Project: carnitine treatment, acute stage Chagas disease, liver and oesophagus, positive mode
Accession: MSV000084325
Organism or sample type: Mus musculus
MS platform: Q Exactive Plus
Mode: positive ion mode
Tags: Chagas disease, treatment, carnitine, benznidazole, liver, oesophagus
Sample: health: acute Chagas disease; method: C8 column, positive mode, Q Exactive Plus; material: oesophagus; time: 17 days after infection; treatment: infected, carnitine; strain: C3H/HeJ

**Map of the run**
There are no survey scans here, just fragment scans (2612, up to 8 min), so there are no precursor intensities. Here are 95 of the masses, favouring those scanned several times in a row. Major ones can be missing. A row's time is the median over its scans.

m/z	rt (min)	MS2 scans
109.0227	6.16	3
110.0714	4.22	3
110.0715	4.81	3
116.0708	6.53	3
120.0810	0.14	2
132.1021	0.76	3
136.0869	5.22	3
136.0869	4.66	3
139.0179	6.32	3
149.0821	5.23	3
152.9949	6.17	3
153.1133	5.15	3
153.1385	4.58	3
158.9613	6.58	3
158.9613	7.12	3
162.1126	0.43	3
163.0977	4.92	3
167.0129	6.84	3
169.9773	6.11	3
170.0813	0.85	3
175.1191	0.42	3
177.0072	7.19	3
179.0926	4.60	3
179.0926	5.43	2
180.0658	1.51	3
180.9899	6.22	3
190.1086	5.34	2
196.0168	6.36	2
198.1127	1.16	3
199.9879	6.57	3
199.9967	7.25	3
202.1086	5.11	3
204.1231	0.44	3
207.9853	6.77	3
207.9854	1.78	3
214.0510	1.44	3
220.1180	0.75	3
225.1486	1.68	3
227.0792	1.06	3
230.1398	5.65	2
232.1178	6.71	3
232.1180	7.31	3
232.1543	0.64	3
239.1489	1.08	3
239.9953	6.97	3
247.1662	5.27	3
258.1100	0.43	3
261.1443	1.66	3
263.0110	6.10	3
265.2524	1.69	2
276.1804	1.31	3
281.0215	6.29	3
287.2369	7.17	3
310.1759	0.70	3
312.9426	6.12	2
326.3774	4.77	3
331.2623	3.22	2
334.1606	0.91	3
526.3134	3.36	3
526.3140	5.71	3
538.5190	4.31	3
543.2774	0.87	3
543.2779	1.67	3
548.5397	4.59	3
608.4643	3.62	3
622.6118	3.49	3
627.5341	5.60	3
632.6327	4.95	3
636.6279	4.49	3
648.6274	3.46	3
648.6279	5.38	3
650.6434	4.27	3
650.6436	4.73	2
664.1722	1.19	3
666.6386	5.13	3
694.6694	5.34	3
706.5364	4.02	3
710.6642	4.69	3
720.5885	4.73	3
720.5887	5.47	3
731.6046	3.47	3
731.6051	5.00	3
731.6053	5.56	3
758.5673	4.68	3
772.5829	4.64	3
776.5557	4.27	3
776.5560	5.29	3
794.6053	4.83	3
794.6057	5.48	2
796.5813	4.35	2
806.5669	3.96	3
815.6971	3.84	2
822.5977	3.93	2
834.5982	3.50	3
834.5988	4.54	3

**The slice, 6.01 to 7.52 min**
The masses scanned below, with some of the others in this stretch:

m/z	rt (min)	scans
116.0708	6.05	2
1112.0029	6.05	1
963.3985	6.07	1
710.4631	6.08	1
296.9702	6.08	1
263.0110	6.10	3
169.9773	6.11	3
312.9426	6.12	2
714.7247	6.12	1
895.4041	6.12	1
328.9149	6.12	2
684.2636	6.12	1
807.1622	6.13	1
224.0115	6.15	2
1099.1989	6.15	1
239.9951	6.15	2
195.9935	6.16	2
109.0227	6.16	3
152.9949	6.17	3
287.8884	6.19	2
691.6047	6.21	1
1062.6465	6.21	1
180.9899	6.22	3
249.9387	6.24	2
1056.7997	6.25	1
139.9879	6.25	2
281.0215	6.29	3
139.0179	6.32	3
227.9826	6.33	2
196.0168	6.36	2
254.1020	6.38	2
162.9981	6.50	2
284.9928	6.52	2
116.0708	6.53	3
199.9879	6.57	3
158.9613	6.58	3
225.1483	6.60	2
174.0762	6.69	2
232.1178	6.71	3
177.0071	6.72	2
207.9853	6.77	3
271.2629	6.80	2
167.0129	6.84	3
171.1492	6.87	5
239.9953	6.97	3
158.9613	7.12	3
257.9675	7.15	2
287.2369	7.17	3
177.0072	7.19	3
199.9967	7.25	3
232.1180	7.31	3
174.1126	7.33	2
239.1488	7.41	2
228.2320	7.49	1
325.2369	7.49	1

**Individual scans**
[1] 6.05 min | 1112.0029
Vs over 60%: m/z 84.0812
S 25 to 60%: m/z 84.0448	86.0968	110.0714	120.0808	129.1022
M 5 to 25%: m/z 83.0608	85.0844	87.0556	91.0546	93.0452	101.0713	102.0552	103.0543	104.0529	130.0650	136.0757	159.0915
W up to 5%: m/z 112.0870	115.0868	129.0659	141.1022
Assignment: Low-mass fragments fit 159.0915 C10H11N2+, 130.0650 C9H8N+, 120.0808 C8H10N+, 110.0714 C5H8N3+, 103.0543 C8H7+, 102.0552 C4H8NO2+, 101.0713 C4H9N2O+, 93.0452 C5H5N2+, 91.0546 C7H7+, 87.0556 C3H7N2O+, 86.0968 C5H12N+, 84.0812 C5H10N+, 84.0448 C4H6NO+, 83.0608 C4H7N2+.

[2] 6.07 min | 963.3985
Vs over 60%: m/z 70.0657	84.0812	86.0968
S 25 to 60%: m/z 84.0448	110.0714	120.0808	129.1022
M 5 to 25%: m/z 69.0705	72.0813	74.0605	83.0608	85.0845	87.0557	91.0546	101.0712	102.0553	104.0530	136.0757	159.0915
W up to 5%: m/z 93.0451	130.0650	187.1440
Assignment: Low-mass fragments fit 159.0915 C10H11N2+, 120.0808 C8H10N+, 110.0714 C5H8N3+, 102.0553 C4H8NO2+, 101.0712 C4H9N2O+, 91.0546 C7H7+, 87.0557 C3H7N2O+, 86.0968 C5H12N+, 84.0812 C5H10N+, 84.0448 C4H6NO+, 83.0608 C4H7N2+, 74.0605 C3H8NO+, 72.0813 C4H10N+, 70.0657 C4H8N+, 69.0705 C5H9+.

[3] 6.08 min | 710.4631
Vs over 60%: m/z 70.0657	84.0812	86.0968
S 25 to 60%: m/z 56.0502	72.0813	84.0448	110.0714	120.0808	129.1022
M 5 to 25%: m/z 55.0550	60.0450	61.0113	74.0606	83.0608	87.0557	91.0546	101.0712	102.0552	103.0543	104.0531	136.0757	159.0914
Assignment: Low-mass fragments fit 159.0914 C10H11N2+, 120.0808 C8H10N+, 110.0714 C5H8N3+, 103.0543 C8H7+, 102.0552 C4H8NO2+, 101.0712 C4H9N2O+, 91.0546 C7H7+, 87.0557 C3H7N2O+, 86.0968 C5H12N+, 84.0812 C5H10N+, 84.0448 C4H6NO+, 83.0608 C4H7N2+, 74.0606 C3H8NO+, 72.0813 C4H10N+, 70.0657 C4H8N+, 60.0450 C2H6NO+, 56.0502 C3H6N+, 55.0550 C4H7+.

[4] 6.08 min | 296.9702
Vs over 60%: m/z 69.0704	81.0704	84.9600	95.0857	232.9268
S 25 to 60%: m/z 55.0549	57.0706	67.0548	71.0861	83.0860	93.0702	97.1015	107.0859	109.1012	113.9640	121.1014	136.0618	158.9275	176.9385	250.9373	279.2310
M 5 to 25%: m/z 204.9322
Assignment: Reads as inorganic or metal-containing ion.

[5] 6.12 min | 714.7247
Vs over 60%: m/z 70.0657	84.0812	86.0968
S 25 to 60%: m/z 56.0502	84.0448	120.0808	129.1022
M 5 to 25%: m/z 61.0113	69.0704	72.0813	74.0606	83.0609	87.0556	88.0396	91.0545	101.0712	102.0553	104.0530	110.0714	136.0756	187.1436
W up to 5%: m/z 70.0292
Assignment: Low-mass fragments fit 120.0808 C8H10N+, 110.0714 C5H8N3+, 102.0553 C4H8NO2+, 101.0712 C4H9N2O+, 91.0545 C7H7+, 88.0396 C3H6NO2+, 87.0556 C3H7N2O+, 86.0968 C5H12N+, 84.0812 C5H10N+, 84.0448 C4H6NO+, 83.0609 C4H7N2+, 74.0606 C3H8NO+, 72.0813 C4H10N+, 70.0657 C4H8N+, 69.0704 C5H9+, 56.0502 C3H6N+.

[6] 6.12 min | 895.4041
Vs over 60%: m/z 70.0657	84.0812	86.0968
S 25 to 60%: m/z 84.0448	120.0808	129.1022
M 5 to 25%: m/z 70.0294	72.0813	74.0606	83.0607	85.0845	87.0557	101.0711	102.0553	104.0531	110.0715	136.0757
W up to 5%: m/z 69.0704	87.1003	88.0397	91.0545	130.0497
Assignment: Low-mass fragments fit 120.0808 C8H10N+, 102.0553 C4H8NO2+, 101.0711 C4H9N2O+, 87.0557 C3H7N2O+, 86.0968 C5H12N+, 84.0812 C5H10N+, 84.0448 C4H6NO+, 83.0607 C4H7N2+, 74.0606 C3H8NO+, 72.0813 C4H10N+, 70.0657 C4H8N+, 70.0294 C3H4NO+.

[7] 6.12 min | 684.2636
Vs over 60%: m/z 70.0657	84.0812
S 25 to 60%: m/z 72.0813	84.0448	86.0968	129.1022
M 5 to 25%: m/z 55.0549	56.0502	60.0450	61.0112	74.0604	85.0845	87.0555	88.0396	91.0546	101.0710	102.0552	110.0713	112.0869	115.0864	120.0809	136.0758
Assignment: Low-mass fragments fit 120.0809 C8H10N+, 115.0864 C5H11N2O+, 112.0869 C5H10N3+, 110.0713 C5H8N3+, 102.0552 C4H8NO2+, 101.0710 C4H9N2O+, 91.0546 C7H7+, 88.0396 C3H6NO2+, 87.0555 C3H7N2O+, 86.0968 C5H12N+, 84.0812 C5H10N+, 84.0448 C4H6NO+, 74.0604 C3H8NO+, 72.0813 C4H10N+, 70.0657 C4H8N+, 60.0450 C2H6NO+, 56.0502 C3H6N+, 55.0549 C4H7+.

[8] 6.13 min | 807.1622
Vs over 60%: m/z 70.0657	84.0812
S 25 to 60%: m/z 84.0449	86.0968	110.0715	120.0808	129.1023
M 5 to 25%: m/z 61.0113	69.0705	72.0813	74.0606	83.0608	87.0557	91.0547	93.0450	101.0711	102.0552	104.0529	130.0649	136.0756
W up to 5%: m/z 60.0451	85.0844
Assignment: Low-mass fragments fit 130.0649 C9H8N+, 120.0808 C8H10N+, 110.0715 C5H8N3+, 102.0552 C4H8NO2+, 101.0711 C4H9N2O+, 93.0450 C5H5N2+, 91.0547 C7H7+, 87.0557 C3H7N2O+, 86.0968 C5H12N+, 84.0812 C5H10N+, 84.0449 C4H6NO+, 83.0608 C4H7N2+, 74.0606 C3H8NO+, 72.0813 C4H10N+, 70.0657 C4H8N+, 69.0705 C5H9+.

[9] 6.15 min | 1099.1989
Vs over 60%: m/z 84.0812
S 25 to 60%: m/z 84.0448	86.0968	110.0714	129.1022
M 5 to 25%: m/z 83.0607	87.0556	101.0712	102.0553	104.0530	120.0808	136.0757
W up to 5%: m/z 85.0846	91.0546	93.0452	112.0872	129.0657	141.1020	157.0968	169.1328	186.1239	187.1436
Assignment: Low-mass fragments fit 120.0808 C8H10N+, 110.0714 C5H8N3+, 102.0553 C4H8NO2+, 101.0712 C4H9N2O+, 87.0556 C3H7N2O+, 86.0968 C5H12N+, 84.0812 C5H10N+, 84.0448 C4H6NO+, 83.0607 C4H7N2+.

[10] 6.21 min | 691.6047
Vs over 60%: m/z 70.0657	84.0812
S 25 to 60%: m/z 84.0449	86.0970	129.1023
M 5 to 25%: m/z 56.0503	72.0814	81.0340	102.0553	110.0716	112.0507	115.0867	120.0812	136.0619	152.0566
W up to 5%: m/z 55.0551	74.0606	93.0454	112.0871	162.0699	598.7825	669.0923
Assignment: Low-mass fragments fit 120.0812 C8H10N+, 115.0867 C5H11N2O+, 112.0507 C4H6N3O+, 102.0553 C4H8NO2+, 86.0970 C5H12N+, 84.0812 C5H10N+, 84.0449 C4H6NO+, 81.0340 C5H5O+, 72.0814 C4H10N+, 70.0657 C4H8N+, 56.0503 C3H6N+.

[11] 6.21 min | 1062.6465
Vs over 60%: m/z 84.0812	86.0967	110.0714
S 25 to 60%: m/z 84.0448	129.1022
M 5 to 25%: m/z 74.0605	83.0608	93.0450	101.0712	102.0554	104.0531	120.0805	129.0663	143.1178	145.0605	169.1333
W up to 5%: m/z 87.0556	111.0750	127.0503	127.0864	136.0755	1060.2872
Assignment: Low-mass fragments fit 145.0605 C5H9N2O3+, 129.0663 C5H9N2O2+, 120.0805 C8H10N+, 110.0714 C5H8N3+, 102.0554 C4H8NO2+, 101.0712 C4H9N2O+, 93.0450 C5H5N2+, 86.0967 C5H12N+, 84.0812 C5H10N+, 84.0448 C4H6NO+, 83.0608 C4H7N2+, 74.0605 C3H8NO+.

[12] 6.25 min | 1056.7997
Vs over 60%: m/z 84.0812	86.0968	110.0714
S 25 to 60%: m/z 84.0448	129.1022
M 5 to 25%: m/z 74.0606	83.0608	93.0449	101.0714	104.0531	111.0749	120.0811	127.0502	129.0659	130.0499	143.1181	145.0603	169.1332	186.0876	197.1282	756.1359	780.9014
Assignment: Low-mass fragments fit 145.0603 C5H9N2O3+, 130.0499 C5H8NO3+, 129.0659 C5H9N2O2+, 127.0502 C5H7N2O2+, 120.0811 C8H10N+, 110.0714 C5H8N3+, 101.0714 C4H9N2O+, 93.0449 C5H5N2+, 86.0968 C5H12N+, 84.0812 C5H10N+, 84.0448 C4H6NO+, 83.0608 C4H7N2+, 74.0606 C3H8NO+.

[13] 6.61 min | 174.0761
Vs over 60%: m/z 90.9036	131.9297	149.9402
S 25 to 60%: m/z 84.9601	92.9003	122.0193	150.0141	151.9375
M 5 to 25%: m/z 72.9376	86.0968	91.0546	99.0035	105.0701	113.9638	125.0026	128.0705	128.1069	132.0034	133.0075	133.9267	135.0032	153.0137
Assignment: Tentative composition C7H12NO4+. This spectrum alone may not be enough to confirm it. Some main peaks are unassigned, so the spectrum may be mixed.

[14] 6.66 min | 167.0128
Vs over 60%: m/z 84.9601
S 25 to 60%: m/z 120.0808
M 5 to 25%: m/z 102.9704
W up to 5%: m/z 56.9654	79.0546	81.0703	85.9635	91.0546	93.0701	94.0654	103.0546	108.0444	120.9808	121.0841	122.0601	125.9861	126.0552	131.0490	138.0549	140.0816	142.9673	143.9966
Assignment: Likely calcium adduct ion: CaC5H7N2O2+.

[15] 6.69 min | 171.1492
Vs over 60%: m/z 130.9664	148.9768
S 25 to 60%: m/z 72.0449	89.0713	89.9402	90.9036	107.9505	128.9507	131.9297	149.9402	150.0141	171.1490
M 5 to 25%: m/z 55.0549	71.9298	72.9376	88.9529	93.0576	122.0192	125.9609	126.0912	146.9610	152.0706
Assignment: Tentative composition C9H19N2O+. A better scan would help confirm this. Some main peaks are unassigned, so the spectrum may be mixed.

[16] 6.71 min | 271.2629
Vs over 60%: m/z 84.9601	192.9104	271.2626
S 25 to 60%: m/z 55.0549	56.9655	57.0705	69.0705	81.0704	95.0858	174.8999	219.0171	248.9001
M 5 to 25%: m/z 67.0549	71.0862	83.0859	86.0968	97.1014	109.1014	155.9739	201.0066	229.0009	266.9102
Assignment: Low-mass fragments fit 97.1014 C7H13+, 83.0859 C6H11+, 71.0862 C5H11+, 69.0705 C5H9+, 67.0549 C5H7+, 57.0705 C4H9+, 55.0549 C4H7+.

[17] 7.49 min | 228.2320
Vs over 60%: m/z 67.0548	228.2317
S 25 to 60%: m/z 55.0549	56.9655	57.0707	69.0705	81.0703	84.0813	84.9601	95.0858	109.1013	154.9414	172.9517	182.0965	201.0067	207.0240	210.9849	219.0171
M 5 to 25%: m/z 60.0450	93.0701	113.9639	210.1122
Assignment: Tentative composition C14H30NO+. A better scan would help confirm this.

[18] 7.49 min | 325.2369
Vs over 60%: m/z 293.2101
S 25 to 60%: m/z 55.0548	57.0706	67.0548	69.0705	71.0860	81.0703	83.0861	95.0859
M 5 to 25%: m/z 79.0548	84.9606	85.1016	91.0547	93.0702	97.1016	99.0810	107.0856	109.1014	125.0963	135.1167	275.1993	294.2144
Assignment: Tentatively the lipid FA 18:3;O2 methyl ester (C19H32O4, [M+H]+).
Peaks:
55.0548 C4H7+
57.0706 C4H9+
67.0548 C5H7+
69.0705 C5H9+
71.0860 C5H11+
79.0548 C6H7+
81.0703 C6H9+
83.0861 C6H11+
85.1016 C6H13+
91.0547 C7H7+
93.0702 C7H9+
95.0859 C7H11+
97.1016 C7H13+
99.0810 C6H11O+
107.0856 C8H11+
109.1014 C8H13+
125.0963 C8H13O+
135.1167 C10H15+
293.2101 C18H29O3+ (CH4O lost)

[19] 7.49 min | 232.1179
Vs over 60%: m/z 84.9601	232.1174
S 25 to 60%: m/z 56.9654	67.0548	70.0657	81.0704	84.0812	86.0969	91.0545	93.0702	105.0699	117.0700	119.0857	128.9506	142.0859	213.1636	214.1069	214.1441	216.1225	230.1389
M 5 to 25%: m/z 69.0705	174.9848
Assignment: Tentative composition C10H18NO5+. Another ion of the same compound would help confirm this.
Peaks:
67.0548 C5H7+
69.0705 C5H9+
70.0657 C4H8N+
81.0704 C6H9+
84.0812 C5H10N+
86.0969 C5H12N+
91.0545 C7H7+
93.0702 C7H9+
105.0699 C8H9+
117.0700 C9H9+
119.0857 C9H11+
142.0859 C7H12NO2+ (C3H6O3 lost)
214.1069 C10H16NO4+ (H2O lost)
232.1174 C10H18NO5+ precursor

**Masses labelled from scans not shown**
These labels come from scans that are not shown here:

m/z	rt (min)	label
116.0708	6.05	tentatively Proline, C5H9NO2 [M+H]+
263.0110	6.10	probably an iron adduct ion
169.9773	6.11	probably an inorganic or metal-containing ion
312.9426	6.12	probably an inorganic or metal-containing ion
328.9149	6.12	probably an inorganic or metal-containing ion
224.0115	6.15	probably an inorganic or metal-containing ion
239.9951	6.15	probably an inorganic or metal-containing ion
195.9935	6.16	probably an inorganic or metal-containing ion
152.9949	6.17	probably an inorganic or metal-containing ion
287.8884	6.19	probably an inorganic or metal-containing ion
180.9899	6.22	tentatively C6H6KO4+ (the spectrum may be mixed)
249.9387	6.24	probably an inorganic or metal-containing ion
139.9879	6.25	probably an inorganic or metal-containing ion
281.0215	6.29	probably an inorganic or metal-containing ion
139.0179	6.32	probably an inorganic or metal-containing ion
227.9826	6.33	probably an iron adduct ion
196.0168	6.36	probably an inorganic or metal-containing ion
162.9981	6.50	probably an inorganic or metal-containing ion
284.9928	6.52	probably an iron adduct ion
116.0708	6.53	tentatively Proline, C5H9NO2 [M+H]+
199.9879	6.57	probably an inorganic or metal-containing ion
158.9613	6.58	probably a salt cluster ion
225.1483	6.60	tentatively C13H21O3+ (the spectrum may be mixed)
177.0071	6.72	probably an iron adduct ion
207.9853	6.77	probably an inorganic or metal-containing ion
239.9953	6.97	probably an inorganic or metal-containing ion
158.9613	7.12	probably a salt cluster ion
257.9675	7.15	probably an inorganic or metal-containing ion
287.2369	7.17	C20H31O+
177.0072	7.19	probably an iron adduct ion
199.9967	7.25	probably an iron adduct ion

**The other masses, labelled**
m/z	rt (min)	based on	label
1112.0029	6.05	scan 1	unknown
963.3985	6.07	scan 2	unknown
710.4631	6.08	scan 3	unknown
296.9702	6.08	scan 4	probably an inorganic or metal-containing ion
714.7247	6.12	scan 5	unknown
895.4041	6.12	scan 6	unknown
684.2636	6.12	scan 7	unknown
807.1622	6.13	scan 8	unknown
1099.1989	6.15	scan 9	unknown
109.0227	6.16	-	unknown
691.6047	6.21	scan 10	unknown
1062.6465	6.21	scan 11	unknown
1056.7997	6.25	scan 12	unknown
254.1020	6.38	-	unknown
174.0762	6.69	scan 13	tentatively C7H12NO4+ (the spectrum may be mixed)
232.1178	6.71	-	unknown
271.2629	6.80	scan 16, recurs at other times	unknown (perhaps background, or a peak's tail)
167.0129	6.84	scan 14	probably a calcium adduct ion
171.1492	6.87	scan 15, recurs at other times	tentatively C9H19N2O+ (the spectrum may be mixed) (perhaps background, or a peak's tail)
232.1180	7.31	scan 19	tentatively C10H18NO5+
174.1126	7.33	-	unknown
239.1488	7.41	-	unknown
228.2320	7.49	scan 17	tentatively C14H30NO+
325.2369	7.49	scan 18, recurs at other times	tentatively FA 18:3;O2 methyl ester, C19H32O4 [M+H]+ (perhaps background, or a peak's tail)